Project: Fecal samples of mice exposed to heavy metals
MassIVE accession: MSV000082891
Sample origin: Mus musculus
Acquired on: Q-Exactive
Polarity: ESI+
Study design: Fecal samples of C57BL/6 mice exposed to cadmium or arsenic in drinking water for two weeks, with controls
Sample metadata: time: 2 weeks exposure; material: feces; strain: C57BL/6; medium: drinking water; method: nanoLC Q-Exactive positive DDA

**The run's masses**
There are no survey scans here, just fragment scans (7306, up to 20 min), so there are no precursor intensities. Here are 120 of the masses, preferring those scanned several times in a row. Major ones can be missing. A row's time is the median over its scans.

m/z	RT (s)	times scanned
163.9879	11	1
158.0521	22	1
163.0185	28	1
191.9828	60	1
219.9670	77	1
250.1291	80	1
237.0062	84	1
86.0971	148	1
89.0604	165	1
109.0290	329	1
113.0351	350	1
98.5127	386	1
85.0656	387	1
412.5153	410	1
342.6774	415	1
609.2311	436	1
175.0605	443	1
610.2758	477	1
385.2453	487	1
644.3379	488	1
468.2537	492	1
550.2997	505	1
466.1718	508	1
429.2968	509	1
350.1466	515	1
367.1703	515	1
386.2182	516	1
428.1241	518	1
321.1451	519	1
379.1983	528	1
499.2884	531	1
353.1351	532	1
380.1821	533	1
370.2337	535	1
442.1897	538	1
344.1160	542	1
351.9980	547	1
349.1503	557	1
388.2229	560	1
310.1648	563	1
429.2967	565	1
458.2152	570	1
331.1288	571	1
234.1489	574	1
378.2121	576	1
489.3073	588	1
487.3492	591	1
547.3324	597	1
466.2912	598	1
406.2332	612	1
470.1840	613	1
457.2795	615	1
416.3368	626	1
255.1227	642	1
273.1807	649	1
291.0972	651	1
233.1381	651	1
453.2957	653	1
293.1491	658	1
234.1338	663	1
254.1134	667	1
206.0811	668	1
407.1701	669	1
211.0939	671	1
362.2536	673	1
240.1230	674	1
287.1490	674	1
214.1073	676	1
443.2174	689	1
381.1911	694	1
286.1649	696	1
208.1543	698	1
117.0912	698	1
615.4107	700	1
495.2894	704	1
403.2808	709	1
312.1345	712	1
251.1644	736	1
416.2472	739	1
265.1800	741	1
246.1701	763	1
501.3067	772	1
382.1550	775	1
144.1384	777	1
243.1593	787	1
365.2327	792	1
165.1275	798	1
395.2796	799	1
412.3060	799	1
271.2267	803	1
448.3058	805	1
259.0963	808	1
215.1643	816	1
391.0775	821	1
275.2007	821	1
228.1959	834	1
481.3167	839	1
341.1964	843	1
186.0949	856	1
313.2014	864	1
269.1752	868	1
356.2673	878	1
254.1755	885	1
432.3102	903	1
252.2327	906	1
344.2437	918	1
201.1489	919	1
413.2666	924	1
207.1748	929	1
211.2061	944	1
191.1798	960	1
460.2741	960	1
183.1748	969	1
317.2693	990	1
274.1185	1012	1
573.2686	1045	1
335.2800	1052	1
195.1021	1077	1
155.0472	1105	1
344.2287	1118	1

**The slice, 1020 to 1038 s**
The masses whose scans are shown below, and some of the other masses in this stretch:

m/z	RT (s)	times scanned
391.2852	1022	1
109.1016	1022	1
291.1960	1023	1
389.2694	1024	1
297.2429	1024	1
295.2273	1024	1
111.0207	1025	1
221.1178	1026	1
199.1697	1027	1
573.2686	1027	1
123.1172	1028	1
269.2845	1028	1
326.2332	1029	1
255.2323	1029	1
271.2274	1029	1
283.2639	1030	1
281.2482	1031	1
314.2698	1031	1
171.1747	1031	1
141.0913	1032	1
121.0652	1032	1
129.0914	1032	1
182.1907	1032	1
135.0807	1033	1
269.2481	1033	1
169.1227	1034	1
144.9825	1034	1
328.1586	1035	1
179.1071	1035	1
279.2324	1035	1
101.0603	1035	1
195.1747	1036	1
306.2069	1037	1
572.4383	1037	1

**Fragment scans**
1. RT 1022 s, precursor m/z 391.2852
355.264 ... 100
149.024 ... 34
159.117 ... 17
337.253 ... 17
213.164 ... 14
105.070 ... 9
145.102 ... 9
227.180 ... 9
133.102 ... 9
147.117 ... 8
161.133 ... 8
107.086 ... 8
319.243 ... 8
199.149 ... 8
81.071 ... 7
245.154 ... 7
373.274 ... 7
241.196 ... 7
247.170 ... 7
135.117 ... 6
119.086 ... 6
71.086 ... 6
Ion C24H39O4+, likely [M+H]+ of C24H38O4; structure open. Estimated probability 0.78. Likely class: Steroids and steroid derivatives.
Structure candidates for C24H38O4 [M+H]+, most likely first:
CC(CCC(=O)O)C1CCC2C3CC(=O)C4CC(O)CCC4(C)C3CCC12C 9%
3beta,7beta-Dihydroxychol-5-en-24-oic Acid, CC(CCC(=O)O)C1CCC2C3C(O)C=C4CC(O)CCC4(C)C3CCC12C 5%
other 86%
Assigned peaks:
71.086 C5H11+
81.071 C6H9+
105.070 C8H9+
107.086 C8H11+
119.086 C9H11+
133.102 C10H13+
135.117 C10H15+
145.102 C11H13+
147.117 C11H15+
149.024 C8H5O3+
159.117 C12H15+
161.133 C12H17+
199.149 C15H19+
213.164 C16H21+
227.180 C17H23+
241.196 C18H25+
245.154 C16H21O2+
247.170 C16H23O2+
319.243 C24H31+
337.253 C24H33O+ loss of 3 H2O
355.264 C24H35O2+ loss of 2 H2O
373.274 C24H37O3+ loss of H2O

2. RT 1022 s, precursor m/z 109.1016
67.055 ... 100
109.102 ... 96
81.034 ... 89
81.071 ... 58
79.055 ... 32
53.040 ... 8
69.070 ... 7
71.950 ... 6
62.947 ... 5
Ion formula C8H13+; adduct and structure open. Estimated probability 1.00.
Assigned peaks:
53.040 C4H5+ loss of C4H8
67.055 C5H7+ loss of C3H6
69.070 C5H9+ loss of C3H4
79.055 C6H7+ loss of C2H6
81.071 C6H9+ loss of C2H4
109.102 C8H13+ (precursor)

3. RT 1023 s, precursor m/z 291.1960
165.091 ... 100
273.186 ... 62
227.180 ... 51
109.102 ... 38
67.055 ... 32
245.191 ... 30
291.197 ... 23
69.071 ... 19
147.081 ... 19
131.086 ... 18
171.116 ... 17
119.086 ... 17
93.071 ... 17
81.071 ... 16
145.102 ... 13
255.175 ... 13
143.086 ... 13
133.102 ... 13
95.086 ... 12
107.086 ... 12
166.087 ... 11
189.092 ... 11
Ion formula C18H27O3+; adduct and structure open. Estimated probability 0.99.
Assigned peaks:
67.055 C5H7+
69.071 C5H9+
81.071 C6H9+
93.071 C7H9+
95.086 C7H11+
107.086 C8H11+
109.102 C8H13+
119.086 C9H11+
131.086 C10H11+
133.102 C10H13+
143.086 C11H11+
145.102 C11H13+
147.081 C10H11O+
165.091 C10H13O2+
189.092 C12H13O2+
227.180 C17H23+ loss of CH2O2 + H2O
245.191 C17H25O+ loss of CH2O2
255.175 C18H23O+ loss of 2 H2O
273.186 C18H25O2+ loss of H2O
291.197 C18H27O3+ (precursor)

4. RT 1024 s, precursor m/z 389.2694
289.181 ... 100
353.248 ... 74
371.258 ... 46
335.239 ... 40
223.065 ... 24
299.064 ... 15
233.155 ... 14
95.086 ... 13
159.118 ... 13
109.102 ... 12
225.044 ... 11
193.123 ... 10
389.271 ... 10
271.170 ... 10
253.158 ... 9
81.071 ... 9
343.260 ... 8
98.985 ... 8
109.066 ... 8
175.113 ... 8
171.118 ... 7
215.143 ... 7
Ion formula C24H37O4+; adduct and structure open. Estimated probability 0.99.
Assigned peaks:
81.071 C6H9+
95.086 C7H11+
109.066 C7H9O+
109.102 C8H13+
159.118 C12H15+
171.118 C13H15+
175.113 C12H15O+
193.123 C12H17O2+
215.143 C15H19O+
233.155 C15H21O2+
271.170 C18H23O2+
289.181 C18H25O3+
335.239 C24H31O+ loss of 3 H2O
353.248 C24H33O2+ loss of 2 H2O
371.258 C24H35O3+ loss of H2O
389.271 C24H37O4+ (precursor)

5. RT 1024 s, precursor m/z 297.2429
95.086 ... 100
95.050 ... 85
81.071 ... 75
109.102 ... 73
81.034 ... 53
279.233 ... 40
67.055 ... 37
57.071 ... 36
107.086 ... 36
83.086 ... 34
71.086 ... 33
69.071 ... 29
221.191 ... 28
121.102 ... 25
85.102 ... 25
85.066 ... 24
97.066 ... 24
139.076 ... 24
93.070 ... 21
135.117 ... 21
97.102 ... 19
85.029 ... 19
Ion formula C18H33O3+; adduct and structure open. Estimated probability 1.00.
Assigned peaks:
57.071 C4H9+
67.055 C5H7+
69.071 C5H9+
71.086 C5H11+
81.034 C5H5O+
81.071 C6H9+
83.086 C6H11+
85.029 C4H5O2+
85.066 C5H9O+
85.102 C6H13+
93.070 C7H9+
95.050 C6H7O+
95.086 C7H11+
97.066 C6H9O+
97.102 C7H13+
107.086 C8H11+
109.102 C8H13+
121.102 C9H13+
135.117 C10H15+
139.076 C8H11O2+
221.191 C15H25O+ loss of C3H8O2
279.233 C18H31O2+ loss of H2O

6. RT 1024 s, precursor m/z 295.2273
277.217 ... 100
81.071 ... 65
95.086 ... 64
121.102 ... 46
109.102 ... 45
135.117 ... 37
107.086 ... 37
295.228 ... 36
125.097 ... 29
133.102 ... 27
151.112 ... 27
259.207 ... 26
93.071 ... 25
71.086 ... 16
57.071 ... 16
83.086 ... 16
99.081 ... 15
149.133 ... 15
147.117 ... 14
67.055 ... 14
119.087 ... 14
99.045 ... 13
Ion formula C18H31O3+; adduct and structure open. Estimated probability 1.00.
Assigned peaks:
57.071 C4H9+
67.055 C5H7+
71.086 C5H11+
81.071 C6H9+
83.086 C6H11+
93.071 C7H9+
95.086 C7H11+
99.045 C5H7O2+
99.081 C6H11O+
107.086 C8H11+
109.102 C8H13+
119.087 C9H11+
121.102 C9H13+
125.097 C8H13O+
133.102 C10H13+
135.117 C10H15+
147.117 C11H15+
149.133 C11H17+
151.112 C10H15O+
259.207 C18H27O+ loss of 2 H2O
277.217 C18H29O2+ loss of H2O
295.228 C18H31O3+ (precursor)

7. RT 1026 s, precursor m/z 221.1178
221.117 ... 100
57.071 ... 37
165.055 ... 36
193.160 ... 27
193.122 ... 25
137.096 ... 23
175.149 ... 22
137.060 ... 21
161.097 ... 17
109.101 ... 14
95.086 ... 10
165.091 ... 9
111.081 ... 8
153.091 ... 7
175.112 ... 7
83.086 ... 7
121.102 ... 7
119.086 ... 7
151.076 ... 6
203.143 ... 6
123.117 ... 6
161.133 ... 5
Ion formula C13H17O3+; adduct and structure open. Estimated probability 1.00.
Assigned peaks:
57.071 C4H9+
83.086 C6H11+
95.086 C7H11+
109.101 C8H13+
111.081 C7H11O+
119.086 C9H11+
121.102 C9H13+
123.117 C9H15+ loss of C4H2O3
137.060 C8H9O2+ loss of C5H8O
137.096 C9H13O+ loss of C4H4O2
151.076 C9H11O2+ loss of C4H6O
153.091 C9H13O2+ loss of C4H4O
161.097 C11H13O+ loss of C2H4O2
165.055 C9H9O3+ loss of C4H8
165.091 C10H13O2+ loss of C3H4O
175.112 C12H15O+ loss of CH2O2
193.122 C12H17O2+ loss of CO
221.117 C13H17O3+ (precursor)

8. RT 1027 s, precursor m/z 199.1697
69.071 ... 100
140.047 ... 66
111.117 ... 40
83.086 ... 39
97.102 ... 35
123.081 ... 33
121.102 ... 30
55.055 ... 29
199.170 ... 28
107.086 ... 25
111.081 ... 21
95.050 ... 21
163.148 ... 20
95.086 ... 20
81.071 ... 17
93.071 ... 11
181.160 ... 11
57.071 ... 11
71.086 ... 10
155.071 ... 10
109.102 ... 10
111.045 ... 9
Ion C12H23O2+, likely [M+H]+ of C12H22O2; structure open. Estimated probability 0.90.
Assigned peaks:
55.055 C4H7+
57.071 C4H9+
69.071 C5H9+
71.086 C5H11+
81.071 C6H9+
83.086 C6H11+
93.071 C7H9+
95.050 C6H7O+
95.086 C7H11+
97.102 C7H13+
107.086 C8H11+
109.102 C8H13+ loss of C4H10O2
111.081 C7H11O+ loss of C5H12O
111.117 C8H15+ loss of C4H8O2
121.102 C9H13+
163.148 C12H19+ loss of 2 H2O
181.160 C12H21O+ loss of H2O
199.170 C12H23O2+ (precursor)

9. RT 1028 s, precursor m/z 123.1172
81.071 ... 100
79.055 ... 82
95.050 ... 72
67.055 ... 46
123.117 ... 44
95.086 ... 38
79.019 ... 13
Ion formula C9H15+; adduct and structure open. Estimated probability 1.00.
Assigned peaks:
67.055 C5H7+ loss of C4H8
79.055 C6H7+ loss of C3H8
81.071 C6H9+ loss of C3H6
95.086 C7H11+ loss of C2H4
123.117 C9H15+ (precursor)

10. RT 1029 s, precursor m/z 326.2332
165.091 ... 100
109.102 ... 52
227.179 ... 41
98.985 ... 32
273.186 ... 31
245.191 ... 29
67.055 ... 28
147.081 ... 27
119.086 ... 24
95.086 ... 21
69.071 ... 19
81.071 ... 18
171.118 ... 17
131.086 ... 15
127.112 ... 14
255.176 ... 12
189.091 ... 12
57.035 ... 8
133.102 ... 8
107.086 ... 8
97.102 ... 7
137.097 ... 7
Ion C18H32NO4+, likely [M+NH4]+ of C18H28O4; structure open. Estimated probability 0.93.
Assigned peaks:
57.035 C3H5O+
67.055 C5H7+
69.071 C5H9+
81.071 C6H9+
95.086 C7H11+
97.102 C7H13+
107.086 C8H11+
109.102 C8H13+
119.086 C9H11+
127.112 C8H15O+
131.086 C10H11+
133.102 C10H13+
137.097 C9H13O+
147.081 C10H11O+
165.091 C10H13O2+
171.118 C13H15+
227.179 C17H23+
245.191 C17H25O+
255.176 C18H23O+
273.186 C18H25O2+ loss of 2 H2O + NH3

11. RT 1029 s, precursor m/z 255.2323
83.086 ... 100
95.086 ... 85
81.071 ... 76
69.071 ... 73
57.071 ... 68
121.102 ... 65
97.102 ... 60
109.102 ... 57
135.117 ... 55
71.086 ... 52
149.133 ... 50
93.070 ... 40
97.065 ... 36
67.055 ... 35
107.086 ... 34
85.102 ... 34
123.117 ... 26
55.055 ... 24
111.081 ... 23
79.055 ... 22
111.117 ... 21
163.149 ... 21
Ion formula C16H31O2+; adduct and structure open. Estimated probability 1.00. Likely class: Fatty Acyls.
Assigned peaks:
55.055 C4H7+
57.071 C4H9+
67.055 C5H7+
69.071 C5H9+
71.086 C5H11+
79.055 C6H7+
81.071 C6H9+
83.086 C6H11+
85.102 C6H13+
93.070 C7H9+
95.086 C7H11+
97.065 C6H9O+
97.102 C7H13+
107.086 C8H11+
109.102 C8H13+
111.081 C7H11O+
111.117 C8H15+
121.102 C9H13+
123.117 C9H15+
135.117 C10H15+

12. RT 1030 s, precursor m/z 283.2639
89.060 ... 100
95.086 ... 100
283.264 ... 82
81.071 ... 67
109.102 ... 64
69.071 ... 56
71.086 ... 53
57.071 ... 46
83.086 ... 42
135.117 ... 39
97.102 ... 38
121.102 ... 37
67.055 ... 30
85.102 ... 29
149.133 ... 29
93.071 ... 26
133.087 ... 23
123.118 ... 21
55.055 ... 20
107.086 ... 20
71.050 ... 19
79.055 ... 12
Ion C18H35O2+, likely [M+H]+ of C18H34O2; structure open. Estimated probability 0.82.
Assigned peaks:
55.055 C4H7+
57.071 C4H9+
67.055 C5H7+
69.071 C5H9+
71.050 C4H7O+
71.086 C5H11+
79.055 C6H7+
81.071 C6H9+
83.086 C6H11+
85.102 C6H13+
93.071 C7H9+
95.086 C7H11+
97.102 C7H13+
107.086 C8H11+
109.102 C8H13+
121.102 C9H13+
123.118 C9H15+
135.117 C10H15+
149.133 C11H17+
283.264 C18H35O2+ (precursor)

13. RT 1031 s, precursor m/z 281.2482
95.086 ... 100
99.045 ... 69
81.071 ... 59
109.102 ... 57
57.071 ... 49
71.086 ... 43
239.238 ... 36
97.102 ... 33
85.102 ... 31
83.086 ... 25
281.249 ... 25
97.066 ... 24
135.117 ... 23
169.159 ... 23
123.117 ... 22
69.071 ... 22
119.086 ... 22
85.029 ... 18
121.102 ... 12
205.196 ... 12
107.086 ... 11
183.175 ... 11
Ion formula C18H33O2+; adduct and structure open. Estimated probability 1.00.
Assigned peaks:
57.071 C4H9+
69.071 C5H9+
71.086 C5H11+
81.071 C6H9+
83.086 C6H11+
85.029 C4H5O2+
85.102 C6H13+
95.086 C7H11+
97.066 C6H9O+
97.102 C7H13+
99.045 C5H7O2+
107.086 C8H11+
109.102 C8H13+
119.086 C9H11+
121.102 C9H13+
123.117 C9H15+
135.117 C10H15+
169.159 C11H21O+
183.175 C12H23O+ loss of C6H10O
205.196 C15H25+ loss of C3H8O2
239.238 C16H31O+ loss of C2H2O
281.249 C18H33O2+ (precursor)

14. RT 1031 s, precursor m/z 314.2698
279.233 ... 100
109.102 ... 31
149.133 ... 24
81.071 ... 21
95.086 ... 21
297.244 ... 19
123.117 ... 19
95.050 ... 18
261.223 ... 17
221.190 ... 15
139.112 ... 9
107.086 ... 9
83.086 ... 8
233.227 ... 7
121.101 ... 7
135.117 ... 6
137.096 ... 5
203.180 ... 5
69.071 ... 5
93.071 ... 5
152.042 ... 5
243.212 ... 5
Ion formula C18H36NO3+; adduct and structure open. Estimated probability 1.00.
Assigned peaks:
69.071 C5H9+
81.071 C6H9+
83.086 C6H11+
93.071 C7H9+
95.050 C6H7O+
95.086 C7H11+
107.086 C8H11+
109.102 C8H13+
121.101 C9H13+
123.117 C9H15+
135.117 C10H15+
137.096 C9H13O+
139.112 C9H15O+
149.133 C11H17+
203.180 C15H23+
221.190 C15H25O+
233.227 C17H29+
243.212 C18H27+
261.223 C18H29O+ loss of 2 H2O + NH3
279.233 C18H31O2+ loss of H2O + NH3
297.244 C18H33O3+ loss of NH3

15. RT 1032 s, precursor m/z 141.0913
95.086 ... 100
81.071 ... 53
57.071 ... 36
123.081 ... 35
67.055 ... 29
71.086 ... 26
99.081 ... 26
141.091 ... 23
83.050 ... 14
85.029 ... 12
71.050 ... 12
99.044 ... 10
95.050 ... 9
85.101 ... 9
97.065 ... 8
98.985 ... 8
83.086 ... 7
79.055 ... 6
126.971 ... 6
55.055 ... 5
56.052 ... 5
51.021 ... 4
Ion formula C8H13O2+; adduct and structure open. Estimated probability 1.00.
Assigned peaks:
55.055 C4H7+ loss of C4H6O2
57.071 C4H9+ loss of C4H4O2
67.055 C5H7+ loss of C3H6O2
71.050 C4H7O+ loss of C4H6O
71.086 C5H11+ loss of C3H2O2
79.055 C6H7+ loss of C2H6O2
81.071 C6H9+ loss of C2H4O2
83.050 C5H7O+ loss of C3H6O
83.086 C6H11+ loss of C2H2O2
85.029 C4H5O2+ loss of C4H8
85.101 C6H13+ loss of C2O2
95.050 C6H7O+ loss of C2H6O
95.086 C7H11+ loss of CH2O2
97.065 C6H9O+ loss of C2H4O
99.044 C5H7O2+ loss of C3H6
99.081 C6H11O+ loss of C2H2O
123.081 C8H11O+ loss of H2O
141.091 C8H13O2+ (precursor)

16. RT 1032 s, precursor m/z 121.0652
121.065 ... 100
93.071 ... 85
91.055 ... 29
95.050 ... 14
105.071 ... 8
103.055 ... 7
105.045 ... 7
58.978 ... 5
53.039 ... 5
Ion formula C8H9O+; adduct and structure open. Estimated probability 1.00. Likely class: Benzene and substituted derivatives.
Assigned peaks:
53.039 C4H5+ loss of C4H4O
91.055 C7H7+ loss of CH2O
93.071 C7H9+ loss of CO
95.050 C6H7O+ loss of C2H2
103.055 C8H7+ loss of H2O
121.065 C8H9O+ (precursor)

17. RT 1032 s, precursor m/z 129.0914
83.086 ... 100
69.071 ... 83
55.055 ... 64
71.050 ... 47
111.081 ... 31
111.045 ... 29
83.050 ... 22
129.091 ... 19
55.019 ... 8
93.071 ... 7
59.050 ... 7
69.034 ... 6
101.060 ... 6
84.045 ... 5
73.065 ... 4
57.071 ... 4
Ion C7H13O2+, likely [M+H]+ of C7H12O2; structure open. Estimated probability 0.90.
Assigned peaks:
55.019 C3H3O+ loss of C4H10O
55.055 C4H7+ loss of C3H6O2
57.071 C4H9+ loss of C3H4O2
59.050 C3H7O+ loss of C4H6O
69.034 C4H5O+ loss of C3H8O
69.071 C5H9+ loss of C2H4O2
71.050 C4H7O+ loss of C3H6O
73.065 C4H9O+ loss of C3H4O
83.050 C5H7O+ loss of C2H6O
83.086 C6H11+ loss of CH2O2
93.071 C7H9+ loss of 2 H2O
101.060 C5H9O2+ loss of C2H4
111.081 C7H11O+ loss of H2O
129.091 C7H13O2+ (precursor)

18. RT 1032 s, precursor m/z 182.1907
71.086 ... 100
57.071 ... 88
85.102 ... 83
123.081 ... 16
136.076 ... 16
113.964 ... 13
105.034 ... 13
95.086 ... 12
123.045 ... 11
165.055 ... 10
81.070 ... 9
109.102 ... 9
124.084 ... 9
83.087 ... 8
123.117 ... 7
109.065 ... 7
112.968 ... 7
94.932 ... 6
Ion formula C12H24N+; adduct and structure open. Estimated probability 1.00.
Assigned peaks:
57.071 C4H9+
71.086 C5H11+
81.070 C6H9+
83.087 C6H11+ loss of C6H13N
85.102 C6H13+ loss of C6H11N
95.086 C7H11+ loss of C5H13N
109.102 C8H13+ loss of C4H11N
123.117 C9H15+ loss of C3H9N

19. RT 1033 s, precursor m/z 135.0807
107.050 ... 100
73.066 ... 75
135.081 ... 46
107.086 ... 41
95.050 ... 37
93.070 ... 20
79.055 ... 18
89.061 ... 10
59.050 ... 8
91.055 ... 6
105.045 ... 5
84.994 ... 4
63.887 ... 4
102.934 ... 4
Ion formula C9H11O+; adduct and structure open. Estimated probability 1.00.
Assigned peaks:
59.050 C3H7O+ loss of C6H4
79.055 C6H7+ loss of C3H4O
91.055 C7H7+ loss of C2H4O
93.070 C7H9+ loss of C2H2O
95.050 C6H7O+ loss of C3H4
107.050 C7H7O+ loss of C2H4
107.086 C8H11+ loss of CO
135.081 C9H11O+ (precursor)

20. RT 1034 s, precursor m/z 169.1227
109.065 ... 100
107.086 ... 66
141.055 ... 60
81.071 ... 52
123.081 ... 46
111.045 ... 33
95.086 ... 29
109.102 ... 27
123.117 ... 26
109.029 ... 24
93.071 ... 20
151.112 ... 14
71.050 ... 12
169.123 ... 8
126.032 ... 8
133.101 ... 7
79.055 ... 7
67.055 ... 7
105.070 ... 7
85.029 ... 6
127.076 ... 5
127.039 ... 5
Ion C10H17O2+, likely [M+H]+ of C10H16O2; structure open. Estimated probability 0.93.
Structure candidates for C10H16O2 [M+H]+, most likely first:
diosphenol, CC1=C(O)C(=O)C(C(C)C)CC1 11%
Geranic acid, CC(C)=CCCC(C)=CC(=O)O 5%
Massoia lactone, CCCCCC1CC=CC(=O)O1 4%
other 80%
Assigned peaks:
67.055 C5H7+
71.050 C4H7O+ loss of C6H10O
79.055 C6H7+ loss of C4H10O2
81.071 C6H9+ loss of C4H8O2
85.029 C4H5O2+ loss of C6H12
93.071 C7H9+ loss of C3H8O2
95.086 C7H11+ loss of C3H6O2
105.070 C8H9+
107.086 C8H11+ loss of C2H6O2
109.065 C7H9O+ loss of C3H8O
109.102 C8H13+ loss of C2H4O2
111.045 C6H7O2+ loss of C4H10
123.081 C8H11O+ loss of C2H6O
123.117 C9H15+ loss of CH2O2
127.076 C7H11O2+ loss of C3H6
133.101 C10H13+ loss of 2 H2O
151.112 C10H15O+ loss of H2O
169.123 C10H17O2+ (precursor)

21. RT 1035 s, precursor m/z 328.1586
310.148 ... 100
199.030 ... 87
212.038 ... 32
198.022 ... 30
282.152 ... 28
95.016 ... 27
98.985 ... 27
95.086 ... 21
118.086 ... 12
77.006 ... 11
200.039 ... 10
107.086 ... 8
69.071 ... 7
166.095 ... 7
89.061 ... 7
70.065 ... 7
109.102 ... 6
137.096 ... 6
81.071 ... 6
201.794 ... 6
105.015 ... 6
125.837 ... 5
Precursor loses H2O to 310.148, CH2O2 to 282.152. Tentative formulas, best first: C16H26NO4S+, score 0.88. The first would be C16H25NO4S as [M+H]+. Under C16H26NO4S+: assigned product ions: 310.148 C16H24NO3S+, 282.152 C15H24NO2S+, 212.038 C9H10NO3S+, 200.039 C8H10NO3S+, 198.022 C8H8NO3S+, 137.096 C9H13O+, 118.086 C5H12NO2+, 109.102 C8H13+, 107.086 C8H11+, 95.086 C7H11+, 95.016 C2H7O2S+, 81.071 C6H9+, 77.006 C2H5OS+, 70.065 C4H8N+, 69.071 C5H9+. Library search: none.

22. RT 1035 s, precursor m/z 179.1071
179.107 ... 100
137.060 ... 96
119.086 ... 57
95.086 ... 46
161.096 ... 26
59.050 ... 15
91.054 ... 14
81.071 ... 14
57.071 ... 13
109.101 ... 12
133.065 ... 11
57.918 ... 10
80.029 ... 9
Ion formula C11H15O2+; adduct and structure open. Estimated probability 1.00.
Assigned peaks:
57.071 C4H9+
59.050 C3H7O+
81.071 C6H9+ loss of C5H6O2
91.054 C7H7+ loss of C4H8O2
95.086 C7H11+ loss of C4H4O2
109.101 C8H13+ loss of C3H2O2
119.086 C9H11+ loss of C2H4O2
133.065 C9H9O+ loss of C2H6O
137.060 C8H9O2+ loss of C3H6
161.096 C11H13O+ loss of H2O
179.107 C11H15O2+ (precursor)

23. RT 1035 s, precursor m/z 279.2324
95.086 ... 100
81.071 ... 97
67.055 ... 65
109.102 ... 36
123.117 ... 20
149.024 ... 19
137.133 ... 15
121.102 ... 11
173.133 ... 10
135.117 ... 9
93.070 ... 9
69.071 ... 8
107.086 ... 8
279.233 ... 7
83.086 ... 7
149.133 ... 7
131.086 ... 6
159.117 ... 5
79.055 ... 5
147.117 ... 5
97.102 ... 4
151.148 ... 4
Ion formula C18H31O2+; adduct and structure open. Estimated probability 1.00.
Assigned peaks:
67.055 C5H7+
69.071 C5H9+
79.055 C6H7+
81.071 C6H9+
83.086 C6H11+
93.070 C7H9+
95.086 C7H11+
97.102 C7H13+
107.086 C8H11+
109.102 C8H13+
121.102 C9H13+
123.117 C9H15+
131.086 C10H11+
135.117 C10H15+
137.133 C10H17+
147.117 C11H15+
149.133 C11H17+
151.148 C11H19+
279.233 C18H31O2+ (precursor)

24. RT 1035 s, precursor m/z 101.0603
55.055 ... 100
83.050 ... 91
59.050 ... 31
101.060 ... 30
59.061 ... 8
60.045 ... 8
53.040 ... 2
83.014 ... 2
Ion formula C5H9O2+; adduct and structure open. Possibly formed in the source. Estimated probability 1.00.
Assigned peaks:
55.055 C4H7+ loss of CH2O2
59.050 C3H7O+ loss of C2H2O
83.050 C5H7O+ loss of H2O
101.060 C5H9O2+ (precursor)

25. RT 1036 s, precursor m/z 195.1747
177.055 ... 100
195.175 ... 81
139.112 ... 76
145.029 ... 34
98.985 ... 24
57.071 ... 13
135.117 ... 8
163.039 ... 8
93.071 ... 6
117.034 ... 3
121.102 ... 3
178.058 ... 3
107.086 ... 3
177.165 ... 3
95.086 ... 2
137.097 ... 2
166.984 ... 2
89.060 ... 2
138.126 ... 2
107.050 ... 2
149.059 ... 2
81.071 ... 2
Ion formula C13H23O+; adduct and structure open.

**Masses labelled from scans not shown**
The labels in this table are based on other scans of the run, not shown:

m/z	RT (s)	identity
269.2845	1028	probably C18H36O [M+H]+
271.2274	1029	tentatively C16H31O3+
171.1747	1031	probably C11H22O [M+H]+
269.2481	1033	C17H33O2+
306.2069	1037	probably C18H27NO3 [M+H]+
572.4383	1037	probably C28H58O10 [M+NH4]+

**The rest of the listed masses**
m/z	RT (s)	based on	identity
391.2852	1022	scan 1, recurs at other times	probably C24H38O4 [M+H]+ (perhaps background, or a peak's tail)
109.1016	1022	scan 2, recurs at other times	C8H13+ (perhaps background, or a peak's tail)
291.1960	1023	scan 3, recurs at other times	C18H27O3+ (perhaps background, or a peak's tail)
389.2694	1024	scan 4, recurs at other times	C24H37O4+ (perhaps background, or a peak's tail)
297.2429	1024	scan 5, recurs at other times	C18H33O3+ (perhaps background, or a peak's tail)
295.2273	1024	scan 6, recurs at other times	C18H31O3+ (perhaps background, or a peak's tail)
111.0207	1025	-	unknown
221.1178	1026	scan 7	C13H17O3+
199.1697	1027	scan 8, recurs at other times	probably C12H22O2 [M+H]+ (perhaps background, or a peak's tail)
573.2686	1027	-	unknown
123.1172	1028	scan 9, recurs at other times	C9H15+ (perhaps background, or a peak's tail)
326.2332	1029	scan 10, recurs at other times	probably C18H28O4 [M+NH4]+ (perhaps background, or a peak's tail)
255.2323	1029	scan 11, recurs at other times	C16H31O2+ (perhaps background, or a peak's tail)
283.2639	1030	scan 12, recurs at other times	probably C18H34O2 [M+H]+ (perhaps background, or a peak's tail)
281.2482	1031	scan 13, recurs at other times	C18H33O2+ (perhaps background, or a peak's tail)
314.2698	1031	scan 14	C18H36NO3+
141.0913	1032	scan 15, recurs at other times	C8H13O2+ (perhaps background, or a peak's tail)
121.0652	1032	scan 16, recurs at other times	C8H9O+ (perhaps background, or a peak's tail)
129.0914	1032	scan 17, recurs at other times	probably C7H12O2 [M+H]+ (perhaps background, or a peak's tail)
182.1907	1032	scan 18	C12H24N+
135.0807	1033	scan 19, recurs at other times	C9H11O+ (perhaps background, or a peak's tail)
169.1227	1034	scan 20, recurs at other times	probably C10H16O2 [M+H]+ (perhaps background, or a peak's tail)
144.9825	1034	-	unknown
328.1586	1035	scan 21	unknown
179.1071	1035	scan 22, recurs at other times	C11H15O2+ (perhaps background, or a peak's tail)
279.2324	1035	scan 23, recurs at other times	C18H31O2+ (perhaps background, or a peak's tail)
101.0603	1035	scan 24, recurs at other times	C5H9O2+ (perhaps background, or a peak's tail)
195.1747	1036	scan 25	probably C13H23O+